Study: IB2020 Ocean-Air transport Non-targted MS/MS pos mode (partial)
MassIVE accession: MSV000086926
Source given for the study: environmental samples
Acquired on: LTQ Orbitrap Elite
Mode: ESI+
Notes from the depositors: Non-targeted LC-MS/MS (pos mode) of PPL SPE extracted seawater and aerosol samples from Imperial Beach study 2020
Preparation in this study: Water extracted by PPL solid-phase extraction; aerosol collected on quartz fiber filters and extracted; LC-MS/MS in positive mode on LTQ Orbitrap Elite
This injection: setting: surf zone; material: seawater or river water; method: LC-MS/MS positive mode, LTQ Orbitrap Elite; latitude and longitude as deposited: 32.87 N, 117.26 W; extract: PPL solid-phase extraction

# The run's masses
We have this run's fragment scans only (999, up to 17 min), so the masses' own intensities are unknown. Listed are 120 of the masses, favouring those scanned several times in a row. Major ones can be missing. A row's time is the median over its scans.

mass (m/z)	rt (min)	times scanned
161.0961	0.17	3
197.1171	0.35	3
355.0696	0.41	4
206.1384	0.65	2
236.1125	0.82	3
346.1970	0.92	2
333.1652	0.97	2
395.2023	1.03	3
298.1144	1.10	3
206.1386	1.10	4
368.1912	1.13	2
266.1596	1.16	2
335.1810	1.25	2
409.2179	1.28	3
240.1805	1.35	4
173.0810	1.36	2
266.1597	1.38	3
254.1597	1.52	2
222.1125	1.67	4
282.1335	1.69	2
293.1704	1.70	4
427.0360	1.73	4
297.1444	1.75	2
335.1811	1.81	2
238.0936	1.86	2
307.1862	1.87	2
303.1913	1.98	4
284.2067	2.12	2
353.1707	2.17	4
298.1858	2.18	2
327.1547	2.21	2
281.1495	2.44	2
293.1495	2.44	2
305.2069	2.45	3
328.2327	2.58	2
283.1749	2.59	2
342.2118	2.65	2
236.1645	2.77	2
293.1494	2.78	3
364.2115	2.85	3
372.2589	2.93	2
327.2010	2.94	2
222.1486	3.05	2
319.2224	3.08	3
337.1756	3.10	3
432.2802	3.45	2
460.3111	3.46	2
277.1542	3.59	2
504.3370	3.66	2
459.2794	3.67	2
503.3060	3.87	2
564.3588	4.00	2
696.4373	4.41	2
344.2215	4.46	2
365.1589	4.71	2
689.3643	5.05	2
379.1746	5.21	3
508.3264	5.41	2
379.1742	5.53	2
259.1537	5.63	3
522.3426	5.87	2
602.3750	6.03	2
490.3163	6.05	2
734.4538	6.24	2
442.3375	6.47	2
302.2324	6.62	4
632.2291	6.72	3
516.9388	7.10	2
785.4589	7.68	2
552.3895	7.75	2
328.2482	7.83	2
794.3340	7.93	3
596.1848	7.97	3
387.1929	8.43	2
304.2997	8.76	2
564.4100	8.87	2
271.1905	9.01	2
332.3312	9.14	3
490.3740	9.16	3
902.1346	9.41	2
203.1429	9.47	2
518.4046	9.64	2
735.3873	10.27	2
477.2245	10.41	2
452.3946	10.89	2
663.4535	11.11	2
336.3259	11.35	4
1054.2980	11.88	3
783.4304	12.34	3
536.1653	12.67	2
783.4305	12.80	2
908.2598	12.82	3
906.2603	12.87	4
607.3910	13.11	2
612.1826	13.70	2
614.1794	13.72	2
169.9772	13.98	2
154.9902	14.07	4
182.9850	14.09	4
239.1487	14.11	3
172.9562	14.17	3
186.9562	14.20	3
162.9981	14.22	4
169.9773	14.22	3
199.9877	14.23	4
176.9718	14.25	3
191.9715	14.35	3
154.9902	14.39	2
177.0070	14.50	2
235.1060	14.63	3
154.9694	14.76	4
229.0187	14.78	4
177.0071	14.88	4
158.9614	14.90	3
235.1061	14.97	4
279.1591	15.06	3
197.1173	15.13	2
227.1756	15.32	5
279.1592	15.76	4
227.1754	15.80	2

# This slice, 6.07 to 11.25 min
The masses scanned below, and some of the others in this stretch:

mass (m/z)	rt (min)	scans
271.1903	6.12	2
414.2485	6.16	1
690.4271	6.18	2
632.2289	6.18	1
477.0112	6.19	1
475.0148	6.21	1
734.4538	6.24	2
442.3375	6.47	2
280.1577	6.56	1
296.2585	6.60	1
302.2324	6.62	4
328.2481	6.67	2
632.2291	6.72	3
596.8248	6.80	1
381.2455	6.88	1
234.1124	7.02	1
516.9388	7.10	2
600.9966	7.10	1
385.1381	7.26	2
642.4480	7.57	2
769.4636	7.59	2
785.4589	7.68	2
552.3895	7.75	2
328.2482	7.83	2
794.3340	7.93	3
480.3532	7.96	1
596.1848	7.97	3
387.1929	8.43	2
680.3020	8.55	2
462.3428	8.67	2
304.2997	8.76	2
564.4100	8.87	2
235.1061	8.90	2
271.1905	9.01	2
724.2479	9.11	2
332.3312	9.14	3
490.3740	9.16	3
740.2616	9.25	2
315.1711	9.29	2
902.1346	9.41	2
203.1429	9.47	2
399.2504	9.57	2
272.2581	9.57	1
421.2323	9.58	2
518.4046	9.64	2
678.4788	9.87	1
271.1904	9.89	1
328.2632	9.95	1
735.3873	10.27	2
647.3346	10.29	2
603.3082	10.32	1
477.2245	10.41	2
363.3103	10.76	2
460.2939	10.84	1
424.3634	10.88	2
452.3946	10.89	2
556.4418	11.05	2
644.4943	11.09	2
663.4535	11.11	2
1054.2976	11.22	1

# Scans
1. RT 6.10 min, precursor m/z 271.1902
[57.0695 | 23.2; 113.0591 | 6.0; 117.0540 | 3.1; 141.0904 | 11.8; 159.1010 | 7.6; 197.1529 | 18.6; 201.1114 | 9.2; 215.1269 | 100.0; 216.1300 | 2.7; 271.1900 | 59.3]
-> Ion C15H27O4+, likely [M+H]+ of C15H26O4; structure open.
Peak formulas, by exact mass: 271.1900 = C15H27O4+ (precursor) | 215.1269 = C11H19O4+ loss of C4H8 | 201.1114 = C10H17O4+ loss of C5H10 | 197.1529 = C12H21O2+ loss of C3H6O2 | 159.1010 = C8H15O3+ loss of C7H12O | 141.0904 = C8H13O2+ loss of C7H14O2 | 113.0591 = C6H9O2+ loss of C9H18O2 | 57.0695 = C4H9+

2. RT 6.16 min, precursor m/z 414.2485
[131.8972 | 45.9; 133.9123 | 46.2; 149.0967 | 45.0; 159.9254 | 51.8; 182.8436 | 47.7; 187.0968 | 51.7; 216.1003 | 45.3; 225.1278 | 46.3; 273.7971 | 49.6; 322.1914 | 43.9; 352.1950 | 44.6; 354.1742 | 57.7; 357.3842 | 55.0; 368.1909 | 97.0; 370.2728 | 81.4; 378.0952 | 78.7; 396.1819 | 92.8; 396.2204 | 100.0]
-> Tentative composition C21H36NO7+. This scan alone may not settle the call.

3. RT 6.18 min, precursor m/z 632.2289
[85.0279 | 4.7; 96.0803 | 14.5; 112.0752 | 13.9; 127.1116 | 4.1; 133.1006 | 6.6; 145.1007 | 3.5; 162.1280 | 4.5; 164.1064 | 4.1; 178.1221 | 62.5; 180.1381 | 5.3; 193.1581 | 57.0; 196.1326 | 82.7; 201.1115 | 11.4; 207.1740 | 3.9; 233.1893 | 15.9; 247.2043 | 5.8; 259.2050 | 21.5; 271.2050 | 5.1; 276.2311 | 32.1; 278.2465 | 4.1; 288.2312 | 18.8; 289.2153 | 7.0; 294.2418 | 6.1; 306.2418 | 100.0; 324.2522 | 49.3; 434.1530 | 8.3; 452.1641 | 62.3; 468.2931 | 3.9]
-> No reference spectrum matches. Ranked ion formulas (unconfirmed): C26H38N3O15+, score 0.12. Precursor loses C6H12O6 to 452.1641. Low-mass fragments fit 133.1006 C10H13+, 112.0752 C6H10NO+, 96.0803 C6H10N+.

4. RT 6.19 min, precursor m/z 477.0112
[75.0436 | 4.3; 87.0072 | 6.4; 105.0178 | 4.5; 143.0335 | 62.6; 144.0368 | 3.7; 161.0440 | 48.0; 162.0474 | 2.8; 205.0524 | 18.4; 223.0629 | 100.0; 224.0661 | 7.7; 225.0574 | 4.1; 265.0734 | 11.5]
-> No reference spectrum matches. Formula: undetermined. Low-mass fragments fit 161.0440 C6H9O5+, 143.0335 C6H7O4+, 87.0072 C3H3O3+.

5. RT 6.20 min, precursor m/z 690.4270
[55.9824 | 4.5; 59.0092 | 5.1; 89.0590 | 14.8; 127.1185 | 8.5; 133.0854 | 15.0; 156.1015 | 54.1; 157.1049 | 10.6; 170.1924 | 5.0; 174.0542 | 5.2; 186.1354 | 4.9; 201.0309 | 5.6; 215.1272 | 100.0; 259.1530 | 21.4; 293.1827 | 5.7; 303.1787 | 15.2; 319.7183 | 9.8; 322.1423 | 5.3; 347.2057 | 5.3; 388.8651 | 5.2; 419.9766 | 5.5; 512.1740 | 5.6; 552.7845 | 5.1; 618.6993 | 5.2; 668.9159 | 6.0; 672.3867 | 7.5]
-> Composition C31H64NO15+; not identified further. This scan alone may not settle the call.
Peak formulas, by exact mass: 347.2057 = C17H31O7+ | 322.1423 = C20H20NO3+ | 303.1787 = C15H27O6+ | 259.1530 = C13H23O5+ | 215.1272 = C11H19O4+ | 174.0542 = C10H8NO2+ | 156.1015 = C8H14NO2+ | 133.0854 = C6H13O3+ | 89.0590 = C4H9O2+

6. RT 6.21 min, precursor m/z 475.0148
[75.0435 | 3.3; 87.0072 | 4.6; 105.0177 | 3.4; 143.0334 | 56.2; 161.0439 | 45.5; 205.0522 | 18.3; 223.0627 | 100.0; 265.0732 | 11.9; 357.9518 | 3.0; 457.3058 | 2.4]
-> Reads as metal adduct ion.

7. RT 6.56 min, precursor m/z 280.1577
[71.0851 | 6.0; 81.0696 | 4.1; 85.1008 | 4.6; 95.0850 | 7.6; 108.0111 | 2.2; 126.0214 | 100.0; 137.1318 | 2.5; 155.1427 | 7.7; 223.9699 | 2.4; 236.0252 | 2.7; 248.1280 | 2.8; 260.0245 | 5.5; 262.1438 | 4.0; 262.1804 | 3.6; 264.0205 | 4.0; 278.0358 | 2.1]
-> Ion C12H26NO4S+, likely [M+H]+ of C12H25NO4S; structure open. Class: Fatty Acyls.
Peak formulas, by exact mass: 155.1427 = C10H19O+ loss of C2H7NO3S | 126.0214 = C2H8NO3S+ loss of C10H18O | 95.0850 = C7H11+ | 85.1008 = C6H13+ loss of C6H13NO4S | 81.0696 = C6H9+ | 71.0851 = C5H11+

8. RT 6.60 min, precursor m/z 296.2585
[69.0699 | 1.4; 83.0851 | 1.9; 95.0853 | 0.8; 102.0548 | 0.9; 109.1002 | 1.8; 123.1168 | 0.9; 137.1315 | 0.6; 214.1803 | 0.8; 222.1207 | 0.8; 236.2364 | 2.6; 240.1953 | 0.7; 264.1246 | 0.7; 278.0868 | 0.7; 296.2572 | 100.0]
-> Composition C18H34NO2+; not identified further.
Peak formulas, by exact mass: 296.2572 = C18H34NO2+ (precursor) | 240.1953 = C14H26NO2+ loss of C4H8 | 236.2364 = C16H30N+ loss of C2H4O2 | 137.1315 = C10H17+ loss of C8H17NO2 | 123.1168 = C9H15+ loss of C9H19NO2 | 109.1002 = C8H13+ loss of C10H21NO2 | 102.0548 = C4H8NO2+ loss of C14H26 | 95.0853 = C7H11+ | 83.0851 = C6H11+ | 69.0699 = C5H9+

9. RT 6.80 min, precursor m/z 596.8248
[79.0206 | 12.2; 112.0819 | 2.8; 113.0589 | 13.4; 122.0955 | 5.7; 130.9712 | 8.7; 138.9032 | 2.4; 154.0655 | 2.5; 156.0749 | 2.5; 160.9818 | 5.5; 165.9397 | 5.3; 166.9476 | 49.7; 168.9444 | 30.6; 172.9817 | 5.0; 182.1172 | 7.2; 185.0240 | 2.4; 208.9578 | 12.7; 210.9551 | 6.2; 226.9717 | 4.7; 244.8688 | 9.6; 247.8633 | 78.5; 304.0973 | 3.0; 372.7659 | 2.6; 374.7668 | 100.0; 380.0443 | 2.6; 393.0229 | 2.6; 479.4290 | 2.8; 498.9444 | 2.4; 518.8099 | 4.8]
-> Reads as inorganic or metal-containing ion.

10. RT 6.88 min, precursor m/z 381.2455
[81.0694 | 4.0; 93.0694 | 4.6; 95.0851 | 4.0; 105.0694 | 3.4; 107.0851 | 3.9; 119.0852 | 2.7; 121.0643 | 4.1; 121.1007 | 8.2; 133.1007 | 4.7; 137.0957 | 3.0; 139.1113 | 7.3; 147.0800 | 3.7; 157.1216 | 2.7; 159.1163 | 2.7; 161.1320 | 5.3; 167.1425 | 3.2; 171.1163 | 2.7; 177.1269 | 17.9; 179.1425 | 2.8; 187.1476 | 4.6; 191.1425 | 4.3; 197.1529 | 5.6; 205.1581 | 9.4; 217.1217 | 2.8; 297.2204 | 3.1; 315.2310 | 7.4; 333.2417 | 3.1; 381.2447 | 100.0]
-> Formula only (level 4): ion C22H37O3S+; adduct uncertain.
Peak formulas, by exact mass: 381.2447 = C22H37O3S+ (precursor) | 333.2417 = C21H33O3+ loss of CH4S | 315.2310 = C21H31O2+ | 297.2204 = C21H29O+ | 217.1217 = C14H17O2+ | 205.1581 = C14H21O+ loss of C8H16O2S | 197.1529 = C12H21O2+ loss of C10H16OS | 191.1425 = C13H19O+ loss of C9H18O2S | 187.1476 = C14H19+ loss of C8H18O3S | 179.1425 = C12H19O+ | 177.1269 = C12H17O+ | 171.1163 = C13H15+ | 167.1425 = C11H19O+ | 161.1320 = C12H17+ | 159.1163 = C12H15+ | 157.1216 = C9H17O2+ | 147.0800 = C10H11O+ | 139.1113 = C9H15O+ | 137.0957 = C9H13O+ | 133.1007 = C10H13+ | 121.1007 = C9H13+ | 121.0643 = C8H9O+ | 119.0852 = C9H11+ | 107.0851 = C8H11+ | 105.0694 = C8H9+ | 95.0851 = C7H11+ | 93.0694 = C7H9+ | 81.0694 = C6H9+

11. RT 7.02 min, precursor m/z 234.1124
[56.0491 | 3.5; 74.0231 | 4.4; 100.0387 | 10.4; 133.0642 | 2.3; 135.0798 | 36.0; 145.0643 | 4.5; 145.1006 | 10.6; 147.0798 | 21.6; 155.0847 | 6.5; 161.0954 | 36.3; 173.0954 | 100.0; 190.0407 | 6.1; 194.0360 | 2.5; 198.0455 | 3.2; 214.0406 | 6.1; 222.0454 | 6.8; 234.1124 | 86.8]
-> Ion C13H16NO3+, likely [M+H]+ of C13H15NO3; structure open. Class: Phenol ethers.
Peak formulas, by exact mass: 234.1124 = C13H16NO3+ (precursor) | 173.0954 = C12H13O+ loss of CH3NO2 | 161.0954 = C11H13O+ loss of C2H3NO2 | 155.0847 = C12H11+ loss of CH5NO3 | 147.0798 = C10H11O+ loss of C3H5NO2 | 145.1006 = C11H13+ loss of C2H3NO3 | 145.0643 = C10H9O+ loss of C3H7NO2 | 135.0798 = C9H11O+ loss of C4H5NO2 | 100.0387 = C4H6NO2+ loss of C9H10O | 74.0231 = C2H4NO2+ loss of C11H12O

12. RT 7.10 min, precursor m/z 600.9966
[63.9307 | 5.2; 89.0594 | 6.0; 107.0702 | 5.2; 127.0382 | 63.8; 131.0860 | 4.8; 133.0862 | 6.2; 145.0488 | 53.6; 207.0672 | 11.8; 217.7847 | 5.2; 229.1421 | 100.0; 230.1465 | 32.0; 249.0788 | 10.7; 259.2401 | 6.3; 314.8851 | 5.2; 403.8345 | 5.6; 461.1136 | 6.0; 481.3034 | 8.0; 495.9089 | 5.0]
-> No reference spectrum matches. Formula: undetermined. Low-mass fragments fit 145.0488 C6H9O4+, 127.0382 C6H7O3+, 107.0702 C4H11O3+, 89.0594 C4H9O2+.

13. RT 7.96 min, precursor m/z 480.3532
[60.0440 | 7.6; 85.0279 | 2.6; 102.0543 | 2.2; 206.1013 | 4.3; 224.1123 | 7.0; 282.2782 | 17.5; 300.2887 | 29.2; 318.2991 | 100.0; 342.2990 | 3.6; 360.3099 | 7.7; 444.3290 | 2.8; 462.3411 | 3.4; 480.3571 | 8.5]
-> Composition C24H50NO8+; not identified further.
Peak formulas, by exact mass: 360.3099 = C20H42NO4+ loss of C4H8O4 | 318.2991 = C18H40NO3+ loss of C6H10O5 | 300.2887 = C18H38NO2+ loss of C6H12O6 | 282.2782 = C18H36NO+ loss of C6H14O7 | 224.1123 = C8H18NO6+ | 206.1013 = C8H16NO5+ | 60.0440 = C2H6NO+

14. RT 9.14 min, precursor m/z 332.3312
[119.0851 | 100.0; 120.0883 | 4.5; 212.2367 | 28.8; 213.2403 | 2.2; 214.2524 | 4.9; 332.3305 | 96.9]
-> Composition C23H42N+; not identified further. Class: Benzene and substituted derivatives.
Peak formulas, by exact mass: 332.3305 = C23H42N+ (precursor) | 214.2524 = C14H32N+ loss of C9H10 | 212.2367 = C14H30N+ loss of C9H12 | 119.0851 = C9H11+

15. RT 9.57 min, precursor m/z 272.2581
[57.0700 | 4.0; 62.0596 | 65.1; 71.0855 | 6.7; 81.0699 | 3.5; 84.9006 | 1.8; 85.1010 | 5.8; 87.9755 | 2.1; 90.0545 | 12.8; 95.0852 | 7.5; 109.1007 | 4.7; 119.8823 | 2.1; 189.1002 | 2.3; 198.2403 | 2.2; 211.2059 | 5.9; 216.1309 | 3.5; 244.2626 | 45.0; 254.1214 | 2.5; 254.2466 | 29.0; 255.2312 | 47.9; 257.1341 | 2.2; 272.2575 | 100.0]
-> Lipid: NAE 14:0 (C16H33NO2, [M+H]+).
Peak formulas, by exact mass: 272.2575 = C16H34NO2+ (precursor) | 255.2312 = C16H31O2+ loss of NH3 | 254.2466 = C16H32NO+ loss of H2O | 244.2626 = C15H34NO+ loss of CO | 109.1007 = C8H13+ | 95.0852 = C7H11+ | 90.0545 = C3H8NO2+ loss of C13H26 | 85.1010 = C6H13+ loss of C10H21NO2 | 81.0699 = C6H9+ | 71.0855 = C5H11+ | 62.0596 = C2H8NO+ | 57.0700 = C4H9+

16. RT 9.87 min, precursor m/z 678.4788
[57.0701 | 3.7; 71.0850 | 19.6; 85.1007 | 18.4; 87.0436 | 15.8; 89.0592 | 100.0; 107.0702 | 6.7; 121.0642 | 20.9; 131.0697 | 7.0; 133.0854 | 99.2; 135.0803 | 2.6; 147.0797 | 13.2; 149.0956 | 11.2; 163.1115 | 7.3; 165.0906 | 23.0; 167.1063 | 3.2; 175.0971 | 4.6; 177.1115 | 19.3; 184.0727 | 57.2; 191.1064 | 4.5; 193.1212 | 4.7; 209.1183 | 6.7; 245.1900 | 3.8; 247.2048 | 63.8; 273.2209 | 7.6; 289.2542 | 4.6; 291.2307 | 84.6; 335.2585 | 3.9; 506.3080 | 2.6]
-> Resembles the [M+NH4]+ spectrum of Nonoxynol-9 (CCCCCCCCCc1ccc(OCCOCCOCCOCCOCCOCCOCCOCCOCCO)cc1, m/z 634.4525); the precursor differs by +C2H4O. So [M+NH4]+ of C35H64O11. The scaffold is a hypothesis.
Peak formulas, by exact mass: 291.2307 = C19H31O2+ | 273.2209 = C19H29O+ | 247.2048 = C17H27O+ | 193.1212 = C12H17O2+ | 191.1064 = C12H15O2+ | 177.1115 = C8H17O4+ | 165.0906 = C10H13O2+ | 163.1115 = C11H15O+ | 149.0956 = C10H13O+ | 147.0797 = C10H11O+ | 135.0803 = C9H11O+ | 133.0854 = C6H13O3+ | 131.0697 = C6H11O3+ | 121.0642 = C8H9O+ | 107.0702 = C4H11O3+ | 89.0592 = C4H9O2+ | 87.0436 = C4H7O2+ | 85.1007 = C6H13+ | 71.0850 = C5H11+ | 57.0701 = C4H9+

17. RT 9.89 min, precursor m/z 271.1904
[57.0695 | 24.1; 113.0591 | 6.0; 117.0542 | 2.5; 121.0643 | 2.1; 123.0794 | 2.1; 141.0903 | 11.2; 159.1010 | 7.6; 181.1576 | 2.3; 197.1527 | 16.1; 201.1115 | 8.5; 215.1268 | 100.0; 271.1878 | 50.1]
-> Ion C15H27O4+, likely [M+H]+ of C15H26O4; structure open.
Peak formulas, by exact mass: 271.1878 = C15H27O4+ (precursor) | 215.1268 = C11H19O4+ loss of C4H8 | 201.1115 = C10H17O4+ loss of C5H10 | 197.1527 = C12H21O2+ loss of C3H6O2 | 159.1010 = C8H15O3+ loss of C7H12O | 141.0903 = C8H13O2+ loss of C7H14O2 | 113.0591 = C6H9O2+ loss of C9H18O2 | 57.0695 = C4H9+

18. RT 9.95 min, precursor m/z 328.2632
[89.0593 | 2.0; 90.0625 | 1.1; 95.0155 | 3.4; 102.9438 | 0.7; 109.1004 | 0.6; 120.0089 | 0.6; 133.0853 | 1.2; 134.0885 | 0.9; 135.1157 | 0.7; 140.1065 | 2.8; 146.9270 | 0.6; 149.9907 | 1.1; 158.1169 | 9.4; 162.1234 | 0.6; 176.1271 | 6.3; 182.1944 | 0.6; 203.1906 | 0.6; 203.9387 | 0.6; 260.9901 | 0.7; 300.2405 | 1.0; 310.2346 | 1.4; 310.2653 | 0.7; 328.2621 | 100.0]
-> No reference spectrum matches. Formula: undetermined. Low-mass fragments fit 140.1065 C8H14NO+, 109.1004 C8H13+, 89.0593 C4H9O2+.

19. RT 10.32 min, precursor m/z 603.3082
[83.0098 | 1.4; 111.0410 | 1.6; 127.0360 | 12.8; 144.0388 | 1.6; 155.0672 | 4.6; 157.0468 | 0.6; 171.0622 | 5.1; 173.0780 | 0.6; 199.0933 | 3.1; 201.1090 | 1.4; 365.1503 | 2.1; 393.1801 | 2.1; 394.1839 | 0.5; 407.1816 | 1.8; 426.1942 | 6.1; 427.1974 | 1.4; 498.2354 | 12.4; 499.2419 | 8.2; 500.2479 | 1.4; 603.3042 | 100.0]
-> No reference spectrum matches. Ranked ion formulas (unconfirmed): C38H44NaO5+, score 0.09.

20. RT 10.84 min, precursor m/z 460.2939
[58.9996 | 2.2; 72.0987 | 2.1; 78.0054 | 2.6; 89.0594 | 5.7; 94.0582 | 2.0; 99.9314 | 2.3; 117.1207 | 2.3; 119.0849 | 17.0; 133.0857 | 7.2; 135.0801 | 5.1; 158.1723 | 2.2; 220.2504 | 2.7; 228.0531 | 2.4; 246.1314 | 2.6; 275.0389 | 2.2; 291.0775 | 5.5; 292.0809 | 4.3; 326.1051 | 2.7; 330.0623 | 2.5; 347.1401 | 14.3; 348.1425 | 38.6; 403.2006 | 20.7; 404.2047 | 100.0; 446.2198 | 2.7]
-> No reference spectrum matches. Formula: undetermined. Low-mass fragments fit 135.0801 C9H11O+, 133.0857 C6H13O3+, 119.0849 C9H11+, 89.0594 C4H9O2+.

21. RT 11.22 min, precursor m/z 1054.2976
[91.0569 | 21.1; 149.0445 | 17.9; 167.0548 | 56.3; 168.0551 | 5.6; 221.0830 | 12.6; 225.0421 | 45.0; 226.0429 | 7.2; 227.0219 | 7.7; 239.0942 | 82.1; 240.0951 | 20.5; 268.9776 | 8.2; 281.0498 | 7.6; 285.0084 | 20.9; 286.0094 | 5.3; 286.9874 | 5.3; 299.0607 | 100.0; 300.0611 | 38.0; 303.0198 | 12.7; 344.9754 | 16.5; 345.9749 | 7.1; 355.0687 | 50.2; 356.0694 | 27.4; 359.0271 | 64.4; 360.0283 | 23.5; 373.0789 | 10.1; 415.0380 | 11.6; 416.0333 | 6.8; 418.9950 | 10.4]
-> Reads as siloxane background ion.

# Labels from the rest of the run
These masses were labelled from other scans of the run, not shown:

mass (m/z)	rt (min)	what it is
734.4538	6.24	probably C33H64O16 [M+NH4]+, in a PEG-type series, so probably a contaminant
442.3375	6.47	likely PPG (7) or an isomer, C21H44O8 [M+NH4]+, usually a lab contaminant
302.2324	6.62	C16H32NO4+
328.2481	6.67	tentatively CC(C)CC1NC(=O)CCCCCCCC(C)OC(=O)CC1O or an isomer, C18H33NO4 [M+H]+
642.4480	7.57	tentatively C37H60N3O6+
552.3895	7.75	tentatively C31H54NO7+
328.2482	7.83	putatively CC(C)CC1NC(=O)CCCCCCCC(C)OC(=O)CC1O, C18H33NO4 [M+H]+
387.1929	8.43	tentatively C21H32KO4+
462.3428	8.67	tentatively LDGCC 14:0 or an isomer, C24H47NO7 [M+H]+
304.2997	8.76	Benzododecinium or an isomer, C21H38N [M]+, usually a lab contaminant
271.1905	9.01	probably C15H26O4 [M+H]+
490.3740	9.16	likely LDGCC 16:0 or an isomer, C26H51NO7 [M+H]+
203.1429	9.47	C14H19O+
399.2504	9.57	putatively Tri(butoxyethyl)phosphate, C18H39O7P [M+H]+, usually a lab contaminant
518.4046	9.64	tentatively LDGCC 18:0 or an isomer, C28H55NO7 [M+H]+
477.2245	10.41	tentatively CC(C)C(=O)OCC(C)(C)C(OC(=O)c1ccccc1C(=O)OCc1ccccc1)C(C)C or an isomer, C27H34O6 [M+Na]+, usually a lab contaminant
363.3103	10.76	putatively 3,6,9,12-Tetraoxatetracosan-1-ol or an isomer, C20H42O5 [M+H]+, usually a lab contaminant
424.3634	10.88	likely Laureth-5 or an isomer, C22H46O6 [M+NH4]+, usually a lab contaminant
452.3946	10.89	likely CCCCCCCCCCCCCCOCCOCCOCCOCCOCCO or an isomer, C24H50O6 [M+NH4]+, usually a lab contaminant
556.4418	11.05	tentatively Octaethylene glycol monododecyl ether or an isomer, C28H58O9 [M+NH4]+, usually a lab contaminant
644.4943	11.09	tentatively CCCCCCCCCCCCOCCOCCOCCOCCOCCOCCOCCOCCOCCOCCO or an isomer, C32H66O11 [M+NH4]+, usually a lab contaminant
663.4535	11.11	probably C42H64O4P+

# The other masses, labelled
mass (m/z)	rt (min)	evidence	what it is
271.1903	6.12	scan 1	probably C15H26O4 [M+H]+
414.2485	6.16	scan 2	tentatively C21H36NO7+
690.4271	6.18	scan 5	probably C31H64NO15+, in a PEG-type series, so probably a contaminant
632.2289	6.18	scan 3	no label
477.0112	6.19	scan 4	no label
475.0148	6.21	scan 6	probably a metal adduct ion
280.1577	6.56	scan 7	probably C12H25NO4S [M+H]+
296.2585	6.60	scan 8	C18H34NO2+
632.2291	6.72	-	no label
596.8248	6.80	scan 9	probably an inorganic or metal-containing ion
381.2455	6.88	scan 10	C22H37O3S+
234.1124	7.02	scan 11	probably C13H15NO3 [M+H]+
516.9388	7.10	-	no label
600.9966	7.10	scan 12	no label
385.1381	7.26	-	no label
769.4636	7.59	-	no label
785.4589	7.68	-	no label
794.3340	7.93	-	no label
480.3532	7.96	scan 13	C24H50NO8+
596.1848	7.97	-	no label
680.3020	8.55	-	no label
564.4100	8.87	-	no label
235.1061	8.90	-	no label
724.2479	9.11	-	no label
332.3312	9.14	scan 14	C23H42N+
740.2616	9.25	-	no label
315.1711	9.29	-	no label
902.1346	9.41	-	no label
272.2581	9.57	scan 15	NAE 14:0, C16H33NO2 [M+H]+
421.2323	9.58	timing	probably [M+Na]+ of the molecule that gives 399.2504 (putatively Tri(butoxyethyl)phosphate), usually a lab contaminant
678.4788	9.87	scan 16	probably C35H64O11 [M+NH4]+
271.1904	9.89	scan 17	probably C15H26O4 [M+H]+
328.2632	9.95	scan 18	no label
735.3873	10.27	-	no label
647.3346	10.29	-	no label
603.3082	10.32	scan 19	no label
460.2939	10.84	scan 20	no label
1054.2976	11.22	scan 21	probably a siloxane background ion

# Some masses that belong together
- At 9.57 min, 2 masses probably come from one molecule, putatively Tri(butoxyethyl)phosphate (C18H39O7P), usually a lab contaminant: 399.2504 [M+H]+ and 421.2323 [M+Na]+.